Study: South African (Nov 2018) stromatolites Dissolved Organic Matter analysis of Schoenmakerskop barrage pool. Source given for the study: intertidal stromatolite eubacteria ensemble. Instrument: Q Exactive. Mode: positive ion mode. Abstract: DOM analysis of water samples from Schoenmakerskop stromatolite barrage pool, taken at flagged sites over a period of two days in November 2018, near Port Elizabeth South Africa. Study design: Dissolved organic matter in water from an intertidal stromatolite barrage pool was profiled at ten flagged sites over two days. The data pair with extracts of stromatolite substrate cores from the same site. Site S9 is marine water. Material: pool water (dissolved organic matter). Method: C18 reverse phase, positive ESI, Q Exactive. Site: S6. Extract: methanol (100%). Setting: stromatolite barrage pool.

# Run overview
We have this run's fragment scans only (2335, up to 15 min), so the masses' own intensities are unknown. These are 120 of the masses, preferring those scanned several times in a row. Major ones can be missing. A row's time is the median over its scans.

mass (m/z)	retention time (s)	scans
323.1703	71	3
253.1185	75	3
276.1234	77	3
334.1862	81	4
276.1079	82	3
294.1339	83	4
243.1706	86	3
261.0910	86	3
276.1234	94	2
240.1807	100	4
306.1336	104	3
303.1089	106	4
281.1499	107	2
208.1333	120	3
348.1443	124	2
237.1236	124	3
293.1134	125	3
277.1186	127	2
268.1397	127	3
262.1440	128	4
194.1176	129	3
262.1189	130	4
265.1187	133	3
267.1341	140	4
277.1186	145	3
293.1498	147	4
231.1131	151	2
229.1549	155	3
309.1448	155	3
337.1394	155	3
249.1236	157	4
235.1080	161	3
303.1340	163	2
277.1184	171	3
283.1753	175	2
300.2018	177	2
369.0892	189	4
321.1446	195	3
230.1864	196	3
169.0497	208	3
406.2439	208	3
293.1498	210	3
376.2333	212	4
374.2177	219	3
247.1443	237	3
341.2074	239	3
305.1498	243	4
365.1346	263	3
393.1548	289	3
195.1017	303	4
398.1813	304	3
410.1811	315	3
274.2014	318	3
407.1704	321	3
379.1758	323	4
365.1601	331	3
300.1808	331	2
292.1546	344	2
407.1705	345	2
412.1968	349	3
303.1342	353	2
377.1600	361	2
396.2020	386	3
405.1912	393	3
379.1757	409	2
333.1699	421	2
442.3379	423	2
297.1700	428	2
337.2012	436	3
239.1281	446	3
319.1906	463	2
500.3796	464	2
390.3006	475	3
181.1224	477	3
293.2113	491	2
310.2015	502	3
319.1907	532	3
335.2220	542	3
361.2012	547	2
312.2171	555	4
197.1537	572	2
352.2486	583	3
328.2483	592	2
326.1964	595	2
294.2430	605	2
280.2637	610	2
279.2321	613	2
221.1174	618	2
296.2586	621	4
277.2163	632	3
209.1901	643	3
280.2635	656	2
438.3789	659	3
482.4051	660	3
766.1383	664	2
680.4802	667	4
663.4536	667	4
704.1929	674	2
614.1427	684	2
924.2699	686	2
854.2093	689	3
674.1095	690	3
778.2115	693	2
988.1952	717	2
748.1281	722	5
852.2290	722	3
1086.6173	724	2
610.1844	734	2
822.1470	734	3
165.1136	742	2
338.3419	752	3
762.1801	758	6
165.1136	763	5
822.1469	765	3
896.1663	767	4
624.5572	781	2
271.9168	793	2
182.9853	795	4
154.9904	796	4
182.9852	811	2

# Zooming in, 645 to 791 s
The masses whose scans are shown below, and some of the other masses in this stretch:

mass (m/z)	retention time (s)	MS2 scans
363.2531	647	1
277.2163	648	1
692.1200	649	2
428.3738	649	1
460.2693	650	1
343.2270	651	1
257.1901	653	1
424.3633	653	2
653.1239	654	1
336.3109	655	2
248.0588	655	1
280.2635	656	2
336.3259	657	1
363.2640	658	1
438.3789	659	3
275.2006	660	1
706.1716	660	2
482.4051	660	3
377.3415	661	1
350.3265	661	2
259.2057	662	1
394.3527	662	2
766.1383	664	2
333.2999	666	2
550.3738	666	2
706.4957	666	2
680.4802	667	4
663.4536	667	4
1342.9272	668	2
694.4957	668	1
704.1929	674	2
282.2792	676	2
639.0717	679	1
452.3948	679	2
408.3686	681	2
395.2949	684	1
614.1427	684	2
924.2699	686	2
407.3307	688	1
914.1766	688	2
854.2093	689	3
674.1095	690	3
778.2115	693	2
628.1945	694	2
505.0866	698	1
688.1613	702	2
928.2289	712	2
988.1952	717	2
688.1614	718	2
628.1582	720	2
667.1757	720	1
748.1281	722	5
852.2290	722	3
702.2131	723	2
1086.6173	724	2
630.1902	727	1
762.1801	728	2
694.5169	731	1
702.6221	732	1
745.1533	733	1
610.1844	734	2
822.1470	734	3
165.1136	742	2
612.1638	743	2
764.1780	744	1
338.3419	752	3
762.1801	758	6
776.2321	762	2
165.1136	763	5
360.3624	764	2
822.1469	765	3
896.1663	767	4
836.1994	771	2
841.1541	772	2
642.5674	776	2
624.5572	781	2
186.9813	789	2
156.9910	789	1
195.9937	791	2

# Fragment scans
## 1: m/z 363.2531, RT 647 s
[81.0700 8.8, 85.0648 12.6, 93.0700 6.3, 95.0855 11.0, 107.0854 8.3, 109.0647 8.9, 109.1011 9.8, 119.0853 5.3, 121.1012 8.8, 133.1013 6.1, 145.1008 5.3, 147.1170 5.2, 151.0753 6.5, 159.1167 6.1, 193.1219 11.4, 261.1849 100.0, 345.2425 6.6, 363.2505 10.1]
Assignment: Composition C22H35O4+; not identified further. Confidence 1.00.
Peak assignments:
  81.0700 C6H9+
  85.0648 C5H9O+
  93.0700 C7H9+
  95.0855 C7H11+
  107.0854 C8H11+
  109.0647 C7H9O+
  109.1011 C8H13+
  119.0853 C9H11+
  145.1008 C11H13+
  147.1170 C11H15+
  151.0753 C9H11O2+
  159.1167 C12H15+
  193.1219 C12H17O2+
  261.1849 C17H25O2+
  345.2425 C22H33O3+ (H2O lost)
  363.2505 precursor

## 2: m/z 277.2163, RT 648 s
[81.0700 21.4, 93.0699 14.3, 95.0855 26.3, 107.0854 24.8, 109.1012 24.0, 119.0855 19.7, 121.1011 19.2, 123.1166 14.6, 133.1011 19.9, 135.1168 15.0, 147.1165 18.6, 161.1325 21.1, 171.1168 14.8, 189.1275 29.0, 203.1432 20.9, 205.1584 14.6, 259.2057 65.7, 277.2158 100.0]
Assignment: Composition C18H29O2+; not identified further. Confidence 1.00.
Peak assignments:
  81.0700 C6H9+
  93.0699 C7H9+
  95.0855 C7H11+
  107.0854 C8H11+
  109.1012 C8H13+
  119.0855 C9H11+
  123.1166 C9H15+
  135.1168 C10H15+
  147.1165 C11H15+
  161.1325 C12H17+
  189.1275 C13H17O+ (C5H12O lost)
  203.1432 C14H19O+ (C4H10O lost)
  205.1584 C14H21O+ (C4H8O lost)
  259.2057 C18H27O+ (H2O lost)
  277.2158 precursor

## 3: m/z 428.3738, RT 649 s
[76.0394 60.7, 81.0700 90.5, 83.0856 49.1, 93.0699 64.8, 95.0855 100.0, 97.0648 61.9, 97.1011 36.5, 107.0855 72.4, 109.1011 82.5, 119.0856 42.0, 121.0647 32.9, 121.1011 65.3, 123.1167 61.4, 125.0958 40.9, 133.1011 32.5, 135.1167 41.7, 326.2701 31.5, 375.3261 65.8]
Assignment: Tentative composition C25H50NO4+. Confidence 0.61.
Peak assignments:
  81.0700 C6H9+
  83.0856 C6H11+
  93.0699 C7H9+
  95.0855 C7H11+
  97.0648 C6H9O+
  97.1011 C7H13+
  107.0855 C8H11+
  109.1011 C8H13+
  119.0856 C9H11+
  121.0647 C8H9O+
  123.1167 C9H15+
  125.0958 C8H13O+
  135.1167 C10H15+
  326.2701 C19H36NO3+
  375.3261 C25H43O2+ (2 H2O + NH3 lost)

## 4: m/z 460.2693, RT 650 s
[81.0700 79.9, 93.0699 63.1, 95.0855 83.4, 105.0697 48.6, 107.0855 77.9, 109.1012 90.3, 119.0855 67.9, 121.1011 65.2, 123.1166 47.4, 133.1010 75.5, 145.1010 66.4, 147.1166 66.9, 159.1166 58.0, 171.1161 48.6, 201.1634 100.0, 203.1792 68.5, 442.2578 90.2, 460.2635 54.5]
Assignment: Composition C26H38NO6+; not identified further. Confidence 1.00.
Peak assignments:
  81.0700 C6H9+
  93.0699 C7H9+
  95.0855 C7H11+
  105.0697 C8H9+
  107.0855 C8H11+
  109.1012 C8H13+
  119.0855 C9H11+
  123.1166 C9H15+
  145.1010 C11H13+
  147.1166 C11H15+
  159.1166 C12H15+
  171.1161 C13H15+
  201.1634 C15H21+
  203.1792 C15H23+
  442.2578 C26H36NO5+ (H2O lost)

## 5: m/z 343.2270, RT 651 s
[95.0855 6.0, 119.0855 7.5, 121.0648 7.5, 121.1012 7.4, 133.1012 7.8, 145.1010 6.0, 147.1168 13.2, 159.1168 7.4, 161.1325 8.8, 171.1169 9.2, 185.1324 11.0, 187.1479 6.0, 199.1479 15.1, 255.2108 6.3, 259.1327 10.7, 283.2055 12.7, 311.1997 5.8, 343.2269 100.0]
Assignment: Composition C22H31O3+; not identified further. Confidence 1.00.
Peak assignments:
  95.0855 C7H11+
  119.0855 C9H11+
  121.0648 C8H9O+
  145.1010 C11H13+
  147.1168 C11H15+
  159.1168 C12H15+
  161.1325 C12H17+
  171.1169 C13H15+
  185.1324 C14H17+
  187.1479 C14H19+
  199.1479 C15H19+
  255.2108 C19H27+ (C3H4O3 lost)
  259.1327 C16H19O3+ (C6H12 lost)
  283.2055 C20H27O+ (C2H4O2 lost)
  311.1997 C21H27O2+ (CH4O lost)
  343.2269 precursor

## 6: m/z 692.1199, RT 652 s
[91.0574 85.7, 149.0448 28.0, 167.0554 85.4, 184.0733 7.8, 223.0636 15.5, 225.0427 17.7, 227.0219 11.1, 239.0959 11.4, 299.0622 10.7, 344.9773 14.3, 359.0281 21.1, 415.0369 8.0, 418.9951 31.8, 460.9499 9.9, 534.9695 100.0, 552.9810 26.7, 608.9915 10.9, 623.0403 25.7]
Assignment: By mass alone: 149.0448 C5H9O5+.

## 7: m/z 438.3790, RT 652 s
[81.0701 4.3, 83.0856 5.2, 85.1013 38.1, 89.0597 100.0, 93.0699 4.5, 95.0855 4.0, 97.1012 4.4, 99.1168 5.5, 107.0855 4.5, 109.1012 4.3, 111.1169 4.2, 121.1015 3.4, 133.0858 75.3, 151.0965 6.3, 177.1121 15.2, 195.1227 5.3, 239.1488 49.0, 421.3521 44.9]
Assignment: Likely formula C23H48O6 ([M+NH4]+, ion C23H52NO6+). Confidence 0.97.
Peak assignments:
  81.0701 C6H9+
  83.0856 C6H11+
  85.1013 C6H13+
  93.0699 C7H9+
  95.0855 C7H11+
  97.1012 C7H13+
  99.1168 C7H15+
  107.0855 C8H11+
  109.1012 C8H13+
  111.1169 C8H15+
  151.0965 C6H15O4+
  195.1227 C8H19O5+
  239.1488 C10H23O6+
  421.3521 C23H49O6+ (NH3 lost)

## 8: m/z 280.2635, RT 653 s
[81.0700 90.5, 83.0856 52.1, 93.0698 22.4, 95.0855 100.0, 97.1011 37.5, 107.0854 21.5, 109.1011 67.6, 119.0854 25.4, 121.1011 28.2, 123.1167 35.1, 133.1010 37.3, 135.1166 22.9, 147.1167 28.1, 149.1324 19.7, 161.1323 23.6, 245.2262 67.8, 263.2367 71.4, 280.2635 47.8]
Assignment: Composition C18H34NO+; not identified further. Confidence 0.99.
Peak assignments:
  81.0700 C6H9+
  83.0856 C6H11+
  93.0698 C7H9+
  95.0855 C7H11+
  97.1011 C7H13+
  107.0854 C8H11+
  109.1011 C8H13+
  119.0854 C9H11+
  123.1167 C9H15+
  135.1166 C10H15+
  147.1167 C11H15+
  149.1324 C11H17+
  245.2262 C18H29+ (H2O + NH3 lost)
  263.2367 C18H31O+ (NH3 lost)
  280.2635 precursor

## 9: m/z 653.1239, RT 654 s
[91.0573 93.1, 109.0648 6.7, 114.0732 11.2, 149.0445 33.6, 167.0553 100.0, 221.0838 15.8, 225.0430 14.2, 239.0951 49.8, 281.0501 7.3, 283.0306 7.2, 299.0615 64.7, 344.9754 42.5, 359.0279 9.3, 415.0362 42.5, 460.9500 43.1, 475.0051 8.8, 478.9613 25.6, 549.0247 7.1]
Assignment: Reads as siloxane background ion. Confidence 0.95.

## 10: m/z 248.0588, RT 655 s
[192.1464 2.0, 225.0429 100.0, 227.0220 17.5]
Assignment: Reads as siloxane background ion. Confidence 0.95.

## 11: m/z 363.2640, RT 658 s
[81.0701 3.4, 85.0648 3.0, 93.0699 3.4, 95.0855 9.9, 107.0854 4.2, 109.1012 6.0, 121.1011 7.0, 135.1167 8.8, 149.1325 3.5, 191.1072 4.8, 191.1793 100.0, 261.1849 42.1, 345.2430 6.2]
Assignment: Tentative composition C21H35N2O3+. Confidence 0.65.
Peak assignments:
  95.0855 C7H11+
  107.0854 C8H11+
  109.1012 C8H13+
  135.1167 C10H15+
  191.1072 C12H15O2+
  191.1793 C14H23+
  261.1849 C17H25O2+

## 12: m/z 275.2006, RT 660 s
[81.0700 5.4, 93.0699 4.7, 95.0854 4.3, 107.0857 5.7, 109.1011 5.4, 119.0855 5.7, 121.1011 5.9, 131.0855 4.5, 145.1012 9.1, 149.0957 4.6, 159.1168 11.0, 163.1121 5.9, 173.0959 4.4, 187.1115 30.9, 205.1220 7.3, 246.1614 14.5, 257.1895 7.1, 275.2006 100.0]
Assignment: Composition C18H27O2+; not identified further. Confidence 1.00.
Peak assignments:
  81.0700 C6H9+
  93.0699 C7H9+
  95.0854 C7H11+
  107.0857 C8H11+
  109.1011 C8H13+
  119.0855 C9H11+
  131.0855 C10H11+
  145.1012 C11H13+
  149.0957 C10H13O+
  159.1168 C12H15+
  163.1121 C11H15O+
  173.0959 C12H13O+
  187.1115 C13H15O+ (C5H12O lost)
  205.1220 C13H17O2+ (C5H10 lost)
  246.1614 C16H22O2+•
  257.1895 C18H25O+ (H2O lost)
  275.2006 precursor

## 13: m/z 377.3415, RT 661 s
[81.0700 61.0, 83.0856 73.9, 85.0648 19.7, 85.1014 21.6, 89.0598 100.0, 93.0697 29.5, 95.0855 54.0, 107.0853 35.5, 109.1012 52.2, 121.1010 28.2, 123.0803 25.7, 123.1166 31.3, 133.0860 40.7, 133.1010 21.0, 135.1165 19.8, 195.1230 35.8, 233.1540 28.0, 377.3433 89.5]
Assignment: Composition C25H45O2+; not identified further. Confidence 0.99.
Peak assignments:
  81.0700 C6H9+
  83.0856 C6H11+
  85.0648 C5H9O+
  85.1014 C6H13+
  93.0697 C7H9+
  95.0855 C7H11+
  107.0853 C8H11+
  109.1012 C8H13+
  123.1166 C9H15+
  135.1165 C10H15+
  377.3433 precursor

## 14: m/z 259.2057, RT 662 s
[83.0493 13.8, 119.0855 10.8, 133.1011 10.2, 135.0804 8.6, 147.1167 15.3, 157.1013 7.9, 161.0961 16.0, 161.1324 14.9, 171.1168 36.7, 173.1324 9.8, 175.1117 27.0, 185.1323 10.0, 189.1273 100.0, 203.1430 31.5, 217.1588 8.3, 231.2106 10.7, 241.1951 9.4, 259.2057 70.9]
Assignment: Composition C18H27O+; not identified further. Confidence 1.00.
Peak assignments:
  83.0493 C5H7O+
  119.0855 C9H11+
  135.0804 C9H11O+
  147.1167 C11H15+
  157.1013 C12H13+
  161.0961 C11H13O+ (C7H14 lost)
  161.1324 C12H17+ (C6H10O lost)
  171.1168 C13H15+ (C5H12O lost)
  173.1324 C13H17+ (C5H10O lost)
  175.1117 C12H15O+ (C6H12 lost)
  185.1323 C14H17+ (C4H10O lost)
  189.1273 C13H17O+ (C5H10 lost)
  203.1430 C14H19O+ (C4H8 lost)
  217.1588 C15H21O+ (C3H6 lost)
  231.2106 C17H27+ (CO lost)
  241.1951 C18H25+ (H2O lost)
  259.2057 precursor

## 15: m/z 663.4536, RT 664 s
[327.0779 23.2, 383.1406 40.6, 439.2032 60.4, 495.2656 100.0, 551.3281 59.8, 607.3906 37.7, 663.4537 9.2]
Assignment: [M+H]+, C42H63O4P, CC(C)(C)c1ccc(OP(=O)(Oc2ccc(C(C)(C)C)cc2C(C)(C)C)Oc2ccc(C(C)(C)C)cc2C(C)(C)C)c(C(C)(C)C)c1, Tris(2,4-di-tert-butylphenyl)phosphate [level 2].
Peak assignments:
  383.1406 C22H24O4P+
  439.2032 C26H32O4P+
  495.2656 C30H40O4P+
  551.3281 C34H48O4P+
  607.3906 C38H56O4P+ (C4H8 lost)
  663.4537 precursor

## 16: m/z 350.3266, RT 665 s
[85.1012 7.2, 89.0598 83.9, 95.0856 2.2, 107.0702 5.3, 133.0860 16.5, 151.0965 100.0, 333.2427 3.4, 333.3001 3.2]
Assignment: Likely formula C19H40O4 ([M+NH4]+, ion C19H44NO4+). Confidence 0.94.
Peak assignments:
  85.1012 C6H13+
  107.0702 C4H11O3+
  151.0965 C6H15O4+
Possible structures for C19H40O4 [M+NH4]+ (probability):
  2-[2-(2-tridecoxyethoxy)ethoxy]ethanol, CCCCCCCCCCCCCOCCOCCOCCO: 50%
  2-[2-(2-tridecan-2-yloxyethoxy)ethoxy]ethanol, CCCCCCCCCCCC(C)OCCOCCOCCO: 9%
  other: 41%

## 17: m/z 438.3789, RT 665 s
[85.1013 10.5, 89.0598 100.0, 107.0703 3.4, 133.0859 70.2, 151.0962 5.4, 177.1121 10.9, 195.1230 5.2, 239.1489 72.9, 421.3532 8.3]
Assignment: Likely formula C23H48O6 ([M+NH4]+, ion C23H52NO6+). Confidence 0.95.
Peak assignments:
  85.1013 C6H13+
  151.0962 C6H15O4+
  195.1230 C8H19O5+
  239.1489 C10H23O6+
  421.3532 C23H49O6+ (NH3 lost)
Possible structures for C23H48O6 [M+NH4]+ (probability):
  2-[2-[2-[2-(2-tridecoxyethoxy)ethoxy]ethoxy]ethoxy]ethanol, CCCCCCCCCCCCCOCCOCCOCCOCCOCCO: 22%
  CCCCCCCCCCCC(C)OCCOCCOCCOCCOCCO (in silico): 5%
  other: 73%

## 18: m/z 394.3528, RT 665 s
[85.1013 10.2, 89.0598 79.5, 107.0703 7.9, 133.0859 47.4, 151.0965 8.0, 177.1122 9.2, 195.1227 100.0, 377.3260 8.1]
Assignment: Likely formula C21H44O5 ([M+NH4]+, ion C21H48NO5+). Confidence 0.98.
Peak assignments:
  85.1013 C6H13+
  107.0703 C4H11O3+
  151.0965 C6H15O4+
  195.1227 C8H19O5+
  377.3260 C21H45O5+ (NH3 lost)
Possible structures for C21H44O5 [M+NH4]+ (probability):
  2-[2-[2-(2-tridecoxyethoxy)ethoxy]ethoxy]ethanol, CCCCCCCCCCCCCOCCOCCOCCOCCO: 13%
  2-[2-[2-(2-tridecan-7-yloxyethoxy)ethoxy]ethoxy]ethanol, CCCCCCC(CCCCCC)OCCOCCOCCOCCO: 6%
  CCCCCCCCCCCC(C)OCCOCCOCCOCCO (in silico): 4%
  other: 77%

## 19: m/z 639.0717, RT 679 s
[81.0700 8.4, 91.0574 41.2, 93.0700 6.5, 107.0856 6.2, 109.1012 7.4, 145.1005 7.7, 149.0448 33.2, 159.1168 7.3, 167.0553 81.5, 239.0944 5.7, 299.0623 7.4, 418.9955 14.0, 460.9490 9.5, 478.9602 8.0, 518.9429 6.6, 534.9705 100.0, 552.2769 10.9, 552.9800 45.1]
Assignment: By mass alone: 159.1168 C12H15+, 145.1005 C11H13+, 109.1012 C8H13+, 107.0856 C8H11+, 93.0700 C7H9+, 81.0700 C6H9+.

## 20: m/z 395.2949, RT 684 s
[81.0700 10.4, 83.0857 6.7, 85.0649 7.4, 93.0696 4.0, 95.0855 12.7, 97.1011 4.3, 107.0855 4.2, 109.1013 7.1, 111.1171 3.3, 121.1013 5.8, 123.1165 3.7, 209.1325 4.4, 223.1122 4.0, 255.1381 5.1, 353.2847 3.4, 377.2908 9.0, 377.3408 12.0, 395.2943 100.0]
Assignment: Tentative composition C27H39O2+. Confidence 0.79.
Peak assignments:
  81.0700 C6H9+
  83.0857 C6H11+
  85.0649 C5H9O+
  93.0696 C7H9+
  95.0855 C7H11+
  97.1011 C7H13+
  107.0855 C8H11+
  109.1013 C8H13+
  111.1171 C8H15+
  123.1165 C9H15+
  209.1325 C16H17+
  223.1122 C16H15O+
  255.1381 C17H19O2+
  353.2847 C25H37O+ (C2H2O lost)
  395.2943 precursor

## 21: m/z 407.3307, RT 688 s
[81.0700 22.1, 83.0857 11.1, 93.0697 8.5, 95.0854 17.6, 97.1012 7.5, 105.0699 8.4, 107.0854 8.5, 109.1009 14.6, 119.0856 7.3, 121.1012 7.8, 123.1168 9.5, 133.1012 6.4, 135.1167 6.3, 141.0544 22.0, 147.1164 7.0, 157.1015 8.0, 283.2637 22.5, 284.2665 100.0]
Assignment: Tentative composition C29H43O+. A better scan would help confirm this. Some main peaks are unassigned, so the spectrum may be mixed.

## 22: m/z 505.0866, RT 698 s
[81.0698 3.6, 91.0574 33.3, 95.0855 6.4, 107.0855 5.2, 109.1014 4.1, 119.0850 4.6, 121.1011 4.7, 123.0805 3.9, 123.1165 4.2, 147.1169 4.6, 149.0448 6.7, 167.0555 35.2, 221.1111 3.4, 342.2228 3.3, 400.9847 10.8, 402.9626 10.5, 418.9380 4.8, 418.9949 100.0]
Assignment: By mass alone: 149.0448 C5H9O5+, 107.0855 C8H11+, 95.0855 C7H11+.

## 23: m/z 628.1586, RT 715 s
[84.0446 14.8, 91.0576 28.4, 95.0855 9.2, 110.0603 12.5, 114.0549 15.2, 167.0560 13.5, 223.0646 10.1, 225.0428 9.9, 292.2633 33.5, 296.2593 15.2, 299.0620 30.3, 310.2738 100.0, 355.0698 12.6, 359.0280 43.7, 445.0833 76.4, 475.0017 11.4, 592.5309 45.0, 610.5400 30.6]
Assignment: Reads as siloxane background ion. A better scan would help confirm this. Confidence 0.93.

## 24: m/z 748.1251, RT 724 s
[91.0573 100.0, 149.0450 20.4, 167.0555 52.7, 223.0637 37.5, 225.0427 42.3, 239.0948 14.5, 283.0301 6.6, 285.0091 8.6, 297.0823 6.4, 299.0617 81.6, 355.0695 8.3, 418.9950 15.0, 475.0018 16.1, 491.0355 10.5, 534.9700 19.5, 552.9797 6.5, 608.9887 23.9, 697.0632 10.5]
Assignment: Reads as siloxane background ion. Confidence 0.95.

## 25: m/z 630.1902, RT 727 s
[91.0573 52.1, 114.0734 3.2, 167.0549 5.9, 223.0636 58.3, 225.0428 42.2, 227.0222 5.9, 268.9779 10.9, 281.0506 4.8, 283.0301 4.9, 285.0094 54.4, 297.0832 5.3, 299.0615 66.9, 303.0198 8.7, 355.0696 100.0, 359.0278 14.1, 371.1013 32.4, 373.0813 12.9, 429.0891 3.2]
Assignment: Reads as siloxane background ion. Confidence 0.95.

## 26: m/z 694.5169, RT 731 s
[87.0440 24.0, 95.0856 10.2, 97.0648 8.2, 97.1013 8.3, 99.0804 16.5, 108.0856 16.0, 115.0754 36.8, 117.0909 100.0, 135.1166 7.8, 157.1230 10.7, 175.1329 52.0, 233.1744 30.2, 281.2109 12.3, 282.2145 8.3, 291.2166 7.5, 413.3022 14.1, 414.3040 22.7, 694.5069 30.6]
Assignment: By mass alone: 135.1166 C10H15+, 117.0909 C6H13O2+, 115.0754 C6H11O2+, 99.0804 C6H11O+, 97.1013 C7H13+, 97.0648 C6H9O+, 95.0856 C7H11+, 87.0440 C4H7O2+.

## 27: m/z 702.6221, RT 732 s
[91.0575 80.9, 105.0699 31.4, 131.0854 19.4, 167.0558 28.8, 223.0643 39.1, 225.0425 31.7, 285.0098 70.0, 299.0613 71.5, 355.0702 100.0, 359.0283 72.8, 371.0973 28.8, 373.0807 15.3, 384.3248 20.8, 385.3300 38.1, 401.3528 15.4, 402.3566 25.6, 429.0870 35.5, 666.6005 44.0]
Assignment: Reads as siloxane background ion. Confidence 0.95.

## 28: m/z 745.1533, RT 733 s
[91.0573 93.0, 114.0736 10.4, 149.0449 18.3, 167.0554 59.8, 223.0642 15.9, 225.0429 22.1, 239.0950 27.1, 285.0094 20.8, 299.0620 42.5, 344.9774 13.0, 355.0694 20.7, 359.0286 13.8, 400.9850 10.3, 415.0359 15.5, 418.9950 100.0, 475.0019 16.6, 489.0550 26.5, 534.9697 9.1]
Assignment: Reads as siloxane background ion. Confidence 0.95.

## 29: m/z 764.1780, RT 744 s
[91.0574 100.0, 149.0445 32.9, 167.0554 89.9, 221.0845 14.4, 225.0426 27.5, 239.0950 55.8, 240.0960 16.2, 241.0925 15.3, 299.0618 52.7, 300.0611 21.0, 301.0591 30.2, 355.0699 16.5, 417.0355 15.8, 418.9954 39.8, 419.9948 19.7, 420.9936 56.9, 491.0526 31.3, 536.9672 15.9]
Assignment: By mass alone: 149.0445 C5H9O5+.

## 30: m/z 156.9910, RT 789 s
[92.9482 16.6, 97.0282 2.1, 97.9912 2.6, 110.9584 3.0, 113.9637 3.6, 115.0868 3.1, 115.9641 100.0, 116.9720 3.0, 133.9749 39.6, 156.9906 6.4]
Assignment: Reads as inorganic or metal-containing ion. Confidence 0.80.

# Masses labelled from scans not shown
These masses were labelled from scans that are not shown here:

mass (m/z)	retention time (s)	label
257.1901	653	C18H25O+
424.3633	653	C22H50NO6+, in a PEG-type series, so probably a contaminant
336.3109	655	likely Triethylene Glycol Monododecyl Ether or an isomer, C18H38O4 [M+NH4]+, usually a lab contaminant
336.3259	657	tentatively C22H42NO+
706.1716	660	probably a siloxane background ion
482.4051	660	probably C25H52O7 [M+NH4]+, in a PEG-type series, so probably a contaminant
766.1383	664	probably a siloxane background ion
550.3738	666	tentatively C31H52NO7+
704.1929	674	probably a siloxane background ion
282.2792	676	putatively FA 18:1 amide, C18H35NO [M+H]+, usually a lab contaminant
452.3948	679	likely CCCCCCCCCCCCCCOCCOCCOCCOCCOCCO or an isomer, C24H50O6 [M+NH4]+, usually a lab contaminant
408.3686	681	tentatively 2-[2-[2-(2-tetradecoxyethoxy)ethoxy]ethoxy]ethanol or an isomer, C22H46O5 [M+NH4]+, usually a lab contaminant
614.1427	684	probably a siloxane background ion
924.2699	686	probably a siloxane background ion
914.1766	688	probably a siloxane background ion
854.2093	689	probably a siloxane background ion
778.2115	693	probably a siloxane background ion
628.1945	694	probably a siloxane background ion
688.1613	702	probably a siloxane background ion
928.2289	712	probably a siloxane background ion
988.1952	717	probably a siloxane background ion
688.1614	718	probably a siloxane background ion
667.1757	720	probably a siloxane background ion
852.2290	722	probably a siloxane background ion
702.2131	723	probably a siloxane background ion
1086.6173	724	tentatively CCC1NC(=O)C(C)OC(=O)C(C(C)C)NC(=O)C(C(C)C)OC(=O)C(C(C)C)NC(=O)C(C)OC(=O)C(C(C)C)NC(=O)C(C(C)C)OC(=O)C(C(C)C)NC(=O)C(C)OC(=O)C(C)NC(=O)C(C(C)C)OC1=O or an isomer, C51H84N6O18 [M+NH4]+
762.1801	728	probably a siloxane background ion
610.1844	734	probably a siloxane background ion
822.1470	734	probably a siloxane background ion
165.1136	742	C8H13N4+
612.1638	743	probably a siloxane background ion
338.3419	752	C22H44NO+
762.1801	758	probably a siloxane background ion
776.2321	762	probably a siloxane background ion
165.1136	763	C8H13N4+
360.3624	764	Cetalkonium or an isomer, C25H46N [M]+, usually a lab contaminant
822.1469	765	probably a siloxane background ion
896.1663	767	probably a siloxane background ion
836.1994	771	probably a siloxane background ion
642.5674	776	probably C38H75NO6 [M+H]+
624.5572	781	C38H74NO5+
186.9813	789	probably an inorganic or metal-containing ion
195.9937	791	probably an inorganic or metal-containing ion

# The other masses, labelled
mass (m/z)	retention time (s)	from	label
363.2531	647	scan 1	C22H35O4+
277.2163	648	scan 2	C18H29O2+
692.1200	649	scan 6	not assigned
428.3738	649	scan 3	tentatively C25H50NO4+
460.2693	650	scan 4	C26H38NO6+
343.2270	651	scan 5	C22H31O3+
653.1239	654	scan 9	probably a siloxane background ion
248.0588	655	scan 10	probably a siloxane background ion
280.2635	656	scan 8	C18H34NO+
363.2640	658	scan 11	tentatively C21H35N2O3+
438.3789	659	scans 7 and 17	probably C23H48O6 [M+NH4]+, in a PEG-type series, so probably a contaminant
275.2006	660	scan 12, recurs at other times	C18H27O2+ (perhaps background, or a peak's tail)
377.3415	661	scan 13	C25H45O2+
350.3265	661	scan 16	probably C19H40O4 [M+NH4]+, in a PEG-type series, so probably a contaminant
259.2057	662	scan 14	C18H27O+
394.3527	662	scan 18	probably C21H44O5 [M+NH4]+, in a PEG-type series, so probably a contaminant
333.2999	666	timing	probably [M+H]+ of the molecule that gives 350.3265 (C19H40O4), in a PEG-type series, so probably a contaminant
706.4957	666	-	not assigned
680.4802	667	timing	probably [M+NH4]+ of the molecule that gives 663.4536 (putatively Tris(2,4-di-tert-butylphenyl)phosphate), usually a lab contaminant
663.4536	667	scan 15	putatively Tris(2,4-di-tert-butylphenyl)phosphate, C42H63O4P [M+H]+, usually a lab contaminant
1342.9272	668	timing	probably [2M+NH4]+ of the molecule that gives 663.4536 (putatively Tris(2,4-di-tert-butylphenyl)phosphate), usually a lab contaminant
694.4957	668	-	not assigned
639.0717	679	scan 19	not assigned
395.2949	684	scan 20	tentatively C27H39O2+
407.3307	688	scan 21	tentatively C29H43O+ (the spectrum may be mixed)
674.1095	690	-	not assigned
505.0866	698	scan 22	not assigned
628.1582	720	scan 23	probably a siloxane background ion
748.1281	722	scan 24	probably a siloxane background ion
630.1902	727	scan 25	probably a siloxane background ion
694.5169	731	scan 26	not assigned
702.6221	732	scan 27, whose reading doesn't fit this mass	not assigned
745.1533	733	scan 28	probably a siloxane background ion
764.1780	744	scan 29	not assigned
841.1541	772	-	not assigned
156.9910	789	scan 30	probably an inorganic or metal-containing ion

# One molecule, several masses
- At 661 s, 2 masses probably come from one molecule, C19H40O4, in a PEG-type series, so probably a contaminant: 350.3265 [M+NH4]+ and 333.2999 [M+H]+.
- At 667 s, 3 masses probably come from one molecule, putatively Tris(2,4-di-tert-butylphenyl)phosphate (C42H63O4P), usually a lab contaminant: 663.4536 [M+H]+, 680.4802 [M+NH4]+ and 1342.9272 [2M+NH4]+.